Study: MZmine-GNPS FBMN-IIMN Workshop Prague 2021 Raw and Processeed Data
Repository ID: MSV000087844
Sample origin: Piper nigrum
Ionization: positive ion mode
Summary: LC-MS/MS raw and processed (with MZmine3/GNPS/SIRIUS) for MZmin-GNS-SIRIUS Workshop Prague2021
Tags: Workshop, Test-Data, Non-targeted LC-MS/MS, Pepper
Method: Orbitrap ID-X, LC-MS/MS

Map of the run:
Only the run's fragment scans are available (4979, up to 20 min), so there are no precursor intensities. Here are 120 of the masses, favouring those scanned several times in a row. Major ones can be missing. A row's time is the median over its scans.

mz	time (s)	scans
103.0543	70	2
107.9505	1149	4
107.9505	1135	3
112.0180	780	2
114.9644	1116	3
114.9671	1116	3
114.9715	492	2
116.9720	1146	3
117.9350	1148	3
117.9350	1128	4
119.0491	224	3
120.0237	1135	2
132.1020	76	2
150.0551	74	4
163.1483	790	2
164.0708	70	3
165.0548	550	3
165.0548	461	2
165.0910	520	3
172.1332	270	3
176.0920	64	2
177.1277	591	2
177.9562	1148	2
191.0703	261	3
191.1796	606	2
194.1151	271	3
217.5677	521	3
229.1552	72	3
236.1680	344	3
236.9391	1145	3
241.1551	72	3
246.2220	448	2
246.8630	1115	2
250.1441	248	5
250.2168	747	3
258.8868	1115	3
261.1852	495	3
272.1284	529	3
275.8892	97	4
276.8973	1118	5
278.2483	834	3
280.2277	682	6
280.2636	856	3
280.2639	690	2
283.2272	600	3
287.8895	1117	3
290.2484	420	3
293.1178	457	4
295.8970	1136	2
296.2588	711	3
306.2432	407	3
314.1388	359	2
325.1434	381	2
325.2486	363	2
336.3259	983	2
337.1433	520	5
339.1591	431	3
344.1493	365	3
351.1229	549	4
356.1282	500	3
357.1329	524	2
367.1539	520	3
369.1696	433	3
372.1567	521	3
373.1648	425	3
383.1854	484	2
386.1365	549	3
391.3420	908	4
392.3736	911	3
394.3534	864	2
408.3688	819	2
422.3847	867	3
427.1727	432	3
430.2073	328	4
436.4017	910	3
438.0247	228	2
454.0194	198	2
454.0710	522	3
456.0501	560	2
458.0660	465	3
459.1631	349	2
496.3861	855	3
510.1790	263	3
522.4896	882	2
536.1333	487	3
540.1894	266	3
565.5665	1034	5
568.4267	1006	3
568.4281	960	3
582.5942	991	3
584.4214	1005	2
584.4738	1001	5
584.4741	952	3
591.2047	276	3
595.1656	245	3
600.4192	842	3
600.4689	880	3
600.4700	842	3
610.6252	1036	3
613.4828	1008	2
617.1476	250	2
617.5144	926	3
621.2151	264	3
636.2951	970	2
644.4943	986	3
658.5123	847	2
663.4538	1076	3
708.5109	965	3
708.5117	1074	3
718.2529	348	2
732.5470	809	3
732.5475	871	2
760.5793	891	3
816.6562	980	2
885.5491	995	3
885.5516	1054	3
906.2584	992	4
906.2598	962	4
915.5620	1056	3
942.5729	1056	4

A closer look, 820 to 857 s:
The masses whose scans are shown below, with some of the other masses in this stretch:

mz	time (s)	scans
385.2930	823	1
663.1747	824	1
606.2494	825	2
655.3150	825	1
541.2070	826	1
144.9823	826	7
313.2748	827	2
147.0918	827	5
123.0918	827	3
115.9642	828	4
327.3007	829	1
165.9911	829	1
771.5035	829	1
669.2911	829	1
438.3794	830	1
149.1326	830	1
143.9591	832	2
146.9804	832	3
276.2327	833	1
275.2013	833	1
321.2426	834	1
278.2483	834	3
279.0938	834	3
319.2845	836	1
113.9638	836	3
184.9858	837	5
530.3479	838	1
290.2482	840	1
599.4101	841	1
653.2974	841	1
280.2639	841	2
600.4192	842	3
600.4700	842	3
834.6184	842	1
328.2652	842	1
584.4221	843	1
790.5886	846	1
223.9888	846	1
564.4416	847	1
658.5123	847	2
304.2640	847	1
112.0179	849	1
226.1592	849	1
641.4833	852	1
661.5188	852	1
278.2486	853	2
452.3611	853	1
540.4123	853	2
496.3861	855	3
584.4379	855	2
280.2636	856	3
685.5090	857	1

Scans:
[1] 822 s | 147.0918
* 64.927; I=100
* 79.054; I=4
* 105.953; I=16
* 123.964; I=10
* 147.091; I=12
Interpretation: Tentative composition C9H11N2+. This spectrum alone may not be enough to confirm it. Some main peaks are unassigned, so the spectrum may be mixed.

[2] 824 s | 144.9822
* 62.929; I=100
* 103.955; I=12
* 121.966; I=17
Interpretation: Likely inorganic or metal-containing ion. Estimated probability 0.80.

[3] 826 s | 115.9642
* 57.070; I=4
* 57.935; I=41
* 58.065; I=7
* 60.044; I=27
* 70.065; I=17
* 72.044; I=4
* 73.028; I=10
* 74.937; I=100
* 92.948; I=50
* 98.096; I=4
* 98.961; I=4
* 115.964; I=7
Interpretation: Reads as nickel adduct ion (NiC2H4NO+). Estimated probability 0.86.

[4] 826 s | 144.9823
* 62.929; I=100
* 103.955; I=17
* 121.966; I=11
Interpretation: Likely inorganic or metal-containing ion. Estimated probability 0.80.

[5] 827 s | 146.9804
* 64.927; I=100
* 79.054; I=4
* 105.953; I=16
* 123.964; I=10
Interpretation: Likely inorganic or metal-containing ion. A better scan would help confirm this. Estimated probability 0.78.

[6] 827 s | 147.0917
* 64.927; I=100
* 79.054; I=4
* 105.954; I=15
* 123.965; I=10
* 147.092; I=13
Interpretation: Tentative composition C9H11N2+. This spectrum alone may not be enough to confirm it. Some main peaks are unassigned, so the spectrum may be mixed.

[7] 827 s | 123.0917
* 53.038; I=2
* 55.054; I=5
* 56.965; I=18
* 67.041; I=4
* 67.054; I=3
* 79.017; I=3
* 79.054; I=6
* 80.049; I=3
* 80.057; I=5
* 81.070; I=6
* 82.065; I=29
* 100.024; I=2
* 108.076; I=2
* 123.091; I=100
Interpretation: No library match. Formula: undetermined. Fragments with one fitting formula: 82.065 C5H8N+, 81.070 C6H9+, 80.049 C5H6N+, 79.054 C6H7+, 67.054 C5H7+, 55.054 C4H7+, 53.038 C4H5+.

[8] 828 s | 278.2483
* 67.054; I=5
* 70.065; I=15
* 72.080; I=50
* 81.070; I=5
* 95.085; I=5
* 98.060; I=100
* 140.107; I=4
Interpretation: Likely the lipid FA 14:2 amide of pyrrolidine (C18H31NO, [M+H]+). Estimated probability 0.90.
Assigned peaks: 98.060 = C5H8NO+; 95.085 = C7H11+; 81.070 = C6H9+; 72.080 = C4H10N+; 70.065 = C4H8N+; 67.054 = C5H7+

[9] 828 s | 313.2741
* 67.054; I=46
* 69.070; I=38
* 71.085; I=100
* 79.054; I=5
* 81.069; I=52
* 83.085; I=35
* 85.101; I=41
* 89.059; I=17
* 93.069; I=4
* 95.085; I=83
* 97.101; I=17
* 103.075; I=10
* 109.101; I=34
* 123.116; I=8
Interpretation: Ion formula C19H37O3+; adduct and structure open. Estimated probability 1.00. Class: Glycerolipids.
Assigned peaks: 123.116 = C9H15+; 109.101 = C8H13+; 103.075 = C5H11O2+; 97.101 = C7H13+; 95.085 = C7H11+; 93.069 = C7H9+; 85.101 = C6H13+; 83.085 = C6H11+; 81.069 = C6H9+; 79.054 = C6H7+; 71.085 = C5H11+; 69.070 = C5H9+; 67.054 = C5H7+

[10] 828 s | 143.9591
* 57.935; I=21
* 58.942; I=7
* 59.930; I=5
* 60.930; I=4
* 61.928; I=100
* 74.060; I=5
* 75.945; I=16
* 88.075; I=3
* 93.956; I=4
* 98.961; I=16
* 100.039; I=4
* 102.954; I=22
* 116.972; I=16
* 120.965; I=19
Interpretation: Likely inorganic or metal-containing ion. Estimated probability 0.80.

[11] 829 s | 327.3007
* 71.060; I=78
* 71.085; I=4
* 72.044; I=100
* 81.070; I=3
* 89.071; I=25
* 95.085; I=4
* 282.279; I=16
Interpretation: Level 3: related to the [M+H]+ ion of Ornithine-C16:0, CCCCCCCCCCCCCCCC(=O)NC(CCCN)C(=O)O, with -C2H4O (-44.0262 Da). Likely C19H38N2O2, observed as [M+H]+. The link is tentative.
Assigned peaks: 95.085 = C7H11+; 89.071 = C3H9N2O+; 81.070 = C6H9+; 72.044 = C3H6NO+; 71.060 = C3H7N2+

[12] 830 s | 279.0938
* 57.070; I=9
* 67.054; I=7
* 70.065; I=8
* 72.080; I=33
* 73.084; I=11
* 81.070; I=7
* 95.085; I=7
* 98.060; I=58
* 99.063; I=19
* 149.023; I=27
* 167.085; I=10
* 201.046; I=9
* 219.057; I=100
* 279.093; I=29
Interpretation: Tentative composition C18H16OP+. A better scan would help confirm this. Some main peaks are unassigned, so the spectrum may be mixed.

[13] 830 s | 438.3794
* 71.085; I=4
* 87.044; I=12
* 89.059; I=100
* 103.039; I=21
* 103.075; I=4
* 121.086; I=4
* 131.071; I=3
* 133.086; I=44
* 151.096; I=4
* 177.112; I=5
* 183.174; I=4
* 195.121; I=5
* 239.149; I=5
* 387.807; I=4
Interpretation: Ion C23H52NO6+, likely [M+NH4]+ of C23H48O6; structure open. Estimated probability 0.84. Class: Organooxygen compounds.
Assigned peaks: 239.149 = C10H23O6+; 195.121 = C8H19O5+; 183.174 = C12H23O+; 103.039 = C4H7O3+; 87.044 = C4H7O2+; 71.085 = C5H11+
Possible structures for C23H48O6 [M+NH4]+ (probability): 2-[2-[2-[2-(2-tridecoxyethoxy)ethoxy]ethoxy]ethoxy]ethanol, CCCCCCCCCCCCCOCCOCCOCCOCCOCCO, p=0.10; CCCCCCCCCCCC(C)OCCOCCOCCOCCOCCO (in silico), p=0.07; something else, p=0.83

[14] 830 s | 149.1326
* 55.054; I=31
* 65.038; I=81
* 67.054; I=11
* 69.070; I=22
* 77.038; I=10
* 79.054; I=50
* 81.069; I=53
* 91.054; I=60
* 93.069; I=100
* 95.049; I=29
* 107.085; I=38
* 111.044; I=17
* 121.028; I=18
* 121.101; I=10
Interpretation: Ion formula C11H17+; adduct and structure open. Estimated probability 1.00.
Assigned peaks: 121.101 = C9H13+ loss of C2H4; 107.085 = C8H11+ loss of C3H6; 93.069 = C7H9+ loss of C4H8; 91.054 = C7H7+ loss of C4H10; 81.069 = C6H9+ loss of C5H8; 79.054 = C6H7+ loss of C5H10; 77.038 = C6H5+ loss of C5H12; 69.070 = C5H9+ loss of C6H8; 67.054 = C5H7+ loss of C6H10; 65.038 = C5H5+ loss of C6H12; 55.054 = C4H7+ loss of C7H10

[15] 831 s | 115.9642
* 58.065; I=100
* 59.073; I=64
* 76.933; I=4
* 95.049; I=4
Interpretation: Reads as nickel adduct ion (NiC2H4NO+). A better scan would help confirm this. Estimated probability 0.85.

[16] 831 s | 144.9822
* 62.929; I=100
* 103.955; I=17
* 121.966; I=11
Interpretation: Likely inorganic or metal-containing ion. Estimated probability 0.80.

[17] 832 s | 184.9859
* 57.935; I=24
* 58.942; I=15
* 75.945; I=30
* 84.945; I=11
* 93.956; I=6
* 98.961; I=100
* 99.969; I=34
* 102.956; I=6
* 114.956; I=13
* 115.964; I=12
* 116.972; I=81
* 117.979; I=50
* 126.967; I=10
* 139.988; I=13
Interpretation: Likely inorganic or metal-containing ion. Estimated probability 0.80.

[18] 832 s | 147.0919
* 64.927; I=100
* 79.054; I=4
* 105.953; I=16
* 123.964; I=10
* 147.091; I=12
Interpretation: Tentative composition C9H11N2+. This spectrum alone may not be enough to confirm it. Some main peaks are unassigned, so the spectrum may be mixed.

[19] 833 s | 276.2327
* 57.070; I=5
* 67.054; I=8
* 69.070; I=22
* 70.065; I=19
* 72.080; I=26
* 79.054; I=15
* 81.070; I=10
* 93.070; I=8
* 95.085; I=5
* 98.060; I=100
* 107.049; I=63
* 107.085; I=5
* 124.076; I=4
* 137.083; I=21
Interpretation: Ion formula C18H30NO+; adduct and structure open. Estimated probability 0.96. Class: Pyrrolidines.
Assigned peaks: 137.083 = C8H11NO+•; 124.076 = C7H10NO+; 107.085 = C8H11+; 107.049 = C7H7O+; 98.060 = C5H8NO+; 95.085 = C7H11+; 93.070 = C7H9+; 81.070 = C6H9+; 79.054 = C6H7+; 72.080 = C4H10N+; 70.065 = C4H8N+; 69.070 = C5H9+; 67.054 = C5H7+; 57.070 = C4H9+

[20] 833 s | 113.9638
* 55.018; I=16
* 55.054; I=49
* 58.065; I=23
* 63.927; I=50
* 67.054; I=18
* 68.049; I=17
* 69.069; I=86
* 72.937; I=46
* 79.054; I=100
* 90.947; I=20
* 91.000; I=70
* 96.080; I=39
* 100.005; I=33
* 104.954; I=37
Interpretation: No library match. Formula: undetermined.

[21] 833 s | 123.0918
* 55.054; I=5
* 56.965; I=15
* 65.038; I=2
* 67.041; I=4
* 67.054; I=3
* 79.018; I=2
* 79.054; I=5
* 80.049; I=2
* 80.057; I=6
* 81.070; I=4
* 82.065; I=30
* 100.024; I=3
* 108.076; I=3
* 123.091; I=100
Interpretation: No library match. Formula: undetermined. Fragments with one fitting formula: 82.065 C5H8N+, 81.070 C6H9+, 80.049 C5H6N+, 79.054 C6H7+, 67.054 C5H7+, 65.038 C5H5+, 55.054 C4H7+.

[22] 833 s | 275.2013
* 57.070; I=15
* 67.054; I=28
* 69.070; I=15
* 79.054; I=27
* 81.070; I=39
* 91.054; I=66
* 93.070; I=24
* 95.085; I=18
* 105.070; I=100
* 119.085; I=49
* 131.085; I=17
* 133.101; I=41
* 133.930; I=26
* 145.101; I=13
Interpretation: Ion formula C18H27O2+; adduct and structure open. Estimated probability 1.00. Class: Fatty Acyls.
Assigned peaks: 145.101 = C11H13+; 133.101 = C10H13+; 131.085 = C10H11+; 119.085 = C9H11+; 105.070 = C8H9+; 95.085 = C7H11+; 93.070 = C7H9+; 91.054 = C7H7+; 81.070 = C6H9+; 79.054 = C6H7+; 69.070 = C5H9+; 67.054 = C5H7+; 57.070 = C4H9+

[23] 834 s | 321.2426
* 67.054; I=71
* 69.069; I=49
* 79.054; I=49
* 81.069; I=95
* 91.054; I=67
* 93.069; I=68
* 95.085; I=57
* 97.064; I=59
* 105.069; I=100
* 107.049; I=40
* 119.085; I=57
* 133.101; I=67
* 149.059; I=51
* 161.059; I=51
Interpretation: Ion formula C20H33O3+; adduct and structure open. Estimated probability 1.00.
Assigned peaks: 161.059 = C10H9O2+; 149.059 = C9H9O2+; 133.101 = C10H13+; 119.085 = C9H11+; 107.049 = C7H7O+; 105.069 = C8H9+; 97.064 = C6H9O+; 95.085 = C7H11+; 93.069 = C7H9+; 91.054 = C7H7+; 81.069 = C6H9+; 79.054 = C6H7+; 69.069 = C5H9+; 67.054 = C5H7+

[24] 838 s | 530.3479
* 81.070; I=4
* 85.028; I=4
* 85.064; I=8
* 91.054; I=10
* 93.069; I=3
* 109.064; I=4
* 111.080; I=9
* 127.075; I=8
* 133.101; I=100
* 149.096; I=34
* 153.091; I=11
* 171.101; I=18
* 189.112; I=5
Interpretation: Ion formula C31H48NO6+; adduct and structure open. Estimated probability 0.97. Class: Benzene and substituted derivatives.
Assigned peaks: 189.112 = C9H17O4+; 171.101 = C9H15O3+; 153.091 = C9H13O2+; 149.096 = C10H13O+; 133.101 = C10H13+; 127.075 = C7H11O2+; 111.080 = C7H11O+; 109.064 = C7H9O+; 91.054 = C7H7+; 85.064 = C5H9O+

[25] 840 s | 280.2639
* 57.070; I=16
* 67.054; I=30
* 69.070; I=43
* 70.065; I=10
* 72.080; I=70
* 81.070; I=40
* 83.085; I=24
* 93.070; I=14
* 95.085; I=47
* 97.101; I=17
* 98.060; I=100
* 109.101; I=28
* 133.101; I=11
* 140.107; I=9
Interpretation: Ion formula C18H34NO+; adduct and structure open. Estimated probability 1.00. Class: Pyrrolidines. May be an in-source fragment.
Assigned peaks: 140.107 = C8H14NO+; 133.101 = C10H13+; 109.101 = C8H13+; 98.060 = C5H8NO+; 97.101 = C7H13+; 95.085 = C7H11+; 93.070 = C7H9+; 83.085 = C6H11+; 81.070 = C6H9+; 72.080 = C4H10N+; 70.065 = C4H8N+; 69.070 = C5H9+; 67.054 = C5H7+; 57.070 = C4H9+

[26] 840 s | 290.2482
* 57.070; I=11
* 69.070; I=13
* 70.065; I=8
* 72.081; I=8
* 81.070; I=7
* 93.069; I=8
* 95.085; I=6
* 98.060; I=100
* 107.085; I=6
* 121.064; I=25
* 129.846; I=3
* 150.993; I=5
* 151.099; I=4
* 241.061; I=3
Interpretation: Ion C19H32NO+, likely [M+H]+ of C19H31NO; structure open. Estimated probability 0.70.
Assigned peaks: 121.064 = C8H9O+; 107.085 = C8H11+; 98.060 = C5H8NO+; 95.085 = C7H11+; 93.069 = C7H9+; 81.070 = C6H9+; 72.081 = C4H10N+; 70.065 = C4H8N+; 69.070 = C5H9+; 57.070 = C4H9+
Possible structures for C19H31NO [M+H]+ (probability): CC(C)=CCCC(C)CC=CC(C)=CC(=O)N1CCCC1 (in silico), p=0.14; CC(C)=CCCC(C)=CCCC(C)=CCN1CCCC1=O, p=0.08; something else, p=0.78

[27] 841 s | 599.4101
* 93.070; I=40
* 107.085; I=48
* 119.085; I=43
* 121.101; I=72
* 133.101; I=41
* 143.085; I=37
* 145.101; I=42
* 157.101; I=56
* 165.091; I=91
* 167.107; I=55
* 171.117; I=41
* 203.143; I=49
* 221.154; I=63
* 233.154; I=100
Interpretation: Tentative composition C40H55O4+. Estimated probability 0.79.
Assigned peaks: 233.154 = C15H21O2+; 203.143 = C14H19O+; 171.117 = C13H15+; 167.107 = C10H15O2+; 165.091 = C10H13O2+; 157.101 = C12H13+; 145.101 = C11H13+; 143.085 = C11H11+; 133.101 = C10H13+; 121.101 = C9H13+; 119.085 = C9H11+; 107.085 = C8H11+; 93.070 = C7H9+

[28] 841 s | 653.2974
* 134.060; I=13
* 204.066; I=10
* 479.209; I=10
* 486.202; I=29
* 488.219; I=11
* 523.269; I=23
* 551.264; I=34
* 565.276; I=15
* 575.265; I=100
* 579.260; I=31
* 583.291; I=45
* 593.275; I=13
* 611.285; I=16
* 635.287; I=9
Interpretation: Ion C37H41N4O7+, likely [M+H]+ of C37H40N4O7; structure open. Estimated probability 0.96. Class: Tetrapyrroles and derivatives.
Assigned peaks: 635.287 = C37H39N4O6+ loss of H2O; 611.285 = C35H39N4O6+ loss of C2H2O; 593.275 = C35H37N4O5+ loss of C2H4O2; 583.291 = C34H39N4O5+ loss of C3H2O2; 575.265 = C35H35N4O4+ loss of C2H6O3; 551.264 = C33H35N4O4+; 479.209 = C34H27N2O+; 134.060 = C8H8NO+

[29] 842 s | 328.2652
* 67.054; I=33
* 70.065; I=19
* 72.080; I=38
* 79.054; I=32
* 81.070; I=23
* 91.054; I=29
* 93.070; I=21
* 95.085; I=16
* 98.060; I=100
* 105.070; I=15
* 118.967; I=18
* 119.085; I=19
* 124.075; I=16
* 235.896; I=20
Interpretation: A weak lead: FA 18:5 amide of pyrrolidine, C22H33NO, [M+H]+. Estimated probability 0.69.
Assigned peaks: 124.075 = C7H10NO+; 119.085 = C9H11+; 105.070 = C8H9+; 98.060 = C5H8NO+; 95.085 = C7H11+; 93.070 = C7H9+; 91.054 = C7H7+; 81.070 = C6H9+; 79.054 = C6H7+; 72.080 = C4H10N+; 70.065 = C4H8N+; 67.054 = C5H7+

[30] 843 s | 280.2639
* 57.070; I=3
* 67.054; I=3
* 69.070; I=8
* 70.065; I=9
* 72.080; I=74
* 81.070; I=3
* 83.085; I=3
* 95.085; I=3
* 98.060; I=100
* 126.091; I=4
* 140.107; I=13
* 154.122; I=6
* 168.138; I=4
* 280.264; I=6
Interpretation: Ion formula C18H34NO+; adduct and structure open. Estimated probability 1.00. Class: Pyrrolidines. May be an in-source fragment.
Assigned peaks: 280.264 = C18H34NO+ (precursor); 154.122 = C9H16NO+; 140.107 = C8H14NO+; 126.091 = C7H12NO+; 98.060 = C5H8NO+; 72.080 = C4H10N+; 70.065 = C4H8N+; 69.070 = C5H9+

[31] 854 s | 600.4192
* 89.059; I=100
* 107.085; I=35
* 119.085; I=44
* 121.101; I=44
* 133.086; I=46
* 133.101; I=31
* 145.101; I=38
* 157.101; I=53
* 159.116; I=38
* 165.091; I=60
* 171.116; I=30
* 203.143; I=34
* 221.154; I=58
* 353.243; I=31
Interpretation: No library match. Formula: undetermined. Fragments with one fitting formula: 171.116 C13H15+, 165.091 C10H13O2+, 159.116 C12H15+, 157.101 C12H13+, 145.101 C11H13+, 133.101 C10H13+, 133.086 C6H13O3+, 121.101 C9H13+, 119.085 C9H11+, 107.085 C8H11+, 89.059 C4H9O2+.

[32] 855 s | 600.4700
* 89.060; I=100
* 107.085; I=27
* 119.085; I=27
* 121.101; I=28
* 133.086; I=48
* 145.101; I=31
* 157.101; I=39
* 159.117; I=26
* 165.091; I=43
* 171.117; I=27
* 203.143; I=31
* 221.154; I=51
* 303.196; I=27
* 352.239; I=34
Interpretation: [M+NH4]+ of C30H62O10; probably Polidocanol, CCCCCCCCCCCCOCCOCCOCCOCCOCCOCCOCCOCCOCCO or a near isomer. A better scan would help confirm this. Estimated probability 0.86.
Assigned peaks: 303.196 = C19H27O3+; 203.143 = C14H19O+; 171.117 = C13H15+; 165.091 = C10H13O2+; 159.117 = C12H15+; 157.101 = C12H13+; 145.101 = C11H13+; 133.086 = C6H13O3+; 121.101 = C9H13+; 119.085 = C9H11+; 107.085 = C8H11+; 89.060 = C4H9O2+
Possible structures for C30H62O10 [M+NH4]+ (probability): Polidocanol, CCCCCCCCCCCCOCCOCCOCCOCCOCCOCCOCCOCCOCCO, p=0.45; something else, p=0.55

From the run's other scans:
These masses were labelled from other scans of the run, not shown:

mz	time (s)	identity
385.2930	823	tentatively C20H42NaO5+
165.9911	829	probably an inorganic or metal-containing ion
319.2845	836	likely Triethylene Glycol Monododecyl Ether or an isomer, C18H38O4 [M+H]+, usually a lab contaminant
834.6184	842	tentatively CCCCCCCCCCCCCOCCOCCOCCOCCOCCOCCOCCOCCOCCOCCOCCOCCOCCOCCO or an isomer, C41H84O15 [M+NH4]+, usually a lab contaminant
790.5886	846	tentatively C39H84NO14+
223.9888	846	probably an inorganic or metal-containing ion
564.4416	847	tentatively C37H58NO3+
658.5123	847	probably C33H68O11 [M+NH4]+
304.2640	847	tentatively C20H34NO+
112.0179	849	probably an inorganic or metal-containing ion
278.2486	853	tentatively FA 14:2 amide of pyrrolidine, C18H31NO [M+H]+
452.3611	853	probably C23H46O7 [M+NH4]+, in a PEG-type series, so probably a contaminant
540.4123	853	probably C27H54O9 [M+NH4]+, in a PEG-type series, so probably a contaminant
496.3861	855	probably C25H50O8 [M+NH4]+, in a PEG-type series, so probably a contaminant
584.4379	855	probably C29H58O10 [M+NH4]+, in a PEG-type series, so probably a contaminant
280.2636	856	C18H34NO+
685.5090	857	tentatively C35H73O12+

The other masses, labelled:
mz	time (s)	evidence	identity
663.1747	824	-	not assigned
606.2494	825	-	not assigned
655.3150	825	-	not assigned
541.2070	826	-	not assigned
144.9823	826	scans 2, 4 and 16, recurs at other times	probably an inorganic or metal-containing ion (perhaps background, or a peak's tail)
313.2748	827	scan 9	C19H37O3+
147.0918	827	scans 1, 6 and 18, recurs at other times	tentatively C9H11N2+ (the spectrum may be mixed) (perhaps background, or a peak's tail)
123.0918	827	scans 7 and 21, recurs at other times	not assigned (perhaps background, or a peak's tail)
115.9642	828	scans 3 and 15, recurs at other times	probably a nickel adduct ion (perhaps background, or a peak's tail)
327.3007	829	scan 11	probably C19H38N2O2 [M+H]+
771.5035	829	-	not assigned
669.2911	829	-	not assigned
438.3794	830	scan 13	probably C23H48O6 [M+NH4]+
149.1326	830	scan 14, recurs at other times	C11H17+ (perhaps background, or a peak's tail)
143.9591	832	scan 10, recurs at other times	probably an inorganic or metal-containing ion (perhaps background, or a peak's tail)
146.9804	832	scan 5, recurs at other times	probably an inorganic or metal-containing ion (perhaps background, or a peak's tail)
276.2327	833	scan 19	C18H30NO+
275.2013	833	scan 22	C18H27O2+
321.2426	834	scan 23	C20H33O3+
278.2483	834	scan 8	likely FA 14:2 amide of pyrrolidine, C18H31NO [M+H]+
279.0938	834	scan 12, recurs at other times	tentatively C18H16OP+ (the spectrum may be mixed) (perhaps background, or a peak's tail)
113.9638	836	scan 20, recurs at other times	not assigned (perhaps background, or a peak's tail)
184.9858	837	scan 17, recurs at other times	probably an inorganic or metal-containing ion (perhaps background, or a peak's tail)
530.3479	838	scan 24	C31H48NO6+
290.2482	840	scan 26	probably C19H31NO [M+H]+
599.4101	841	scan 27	tentatively C40H55O4+
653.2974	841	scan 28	probably C37H40N4O7 [M+H]+
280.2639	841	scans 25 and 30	C18H34NO+
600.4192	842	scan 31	not assigned
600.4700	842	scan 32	likely Polidocanol or an isomer, C30H62O10 [M+NH4]+, usually a lab contaminant
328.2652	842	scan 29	tentatively FA 18:5 amide of pyrrolidine, C22H33NO [M+H]+
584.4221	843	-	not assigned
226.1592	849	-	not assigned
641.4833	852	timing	probably [M+H]+ of the molecule that gives 658.5123 (C33H68O11)
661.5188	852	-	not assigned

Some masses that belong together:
- At 847 s, 2 masses probably come from one molecule, C33H68O11: 658.5123 [M+NH4]+ and 641.4833 [M+H]+.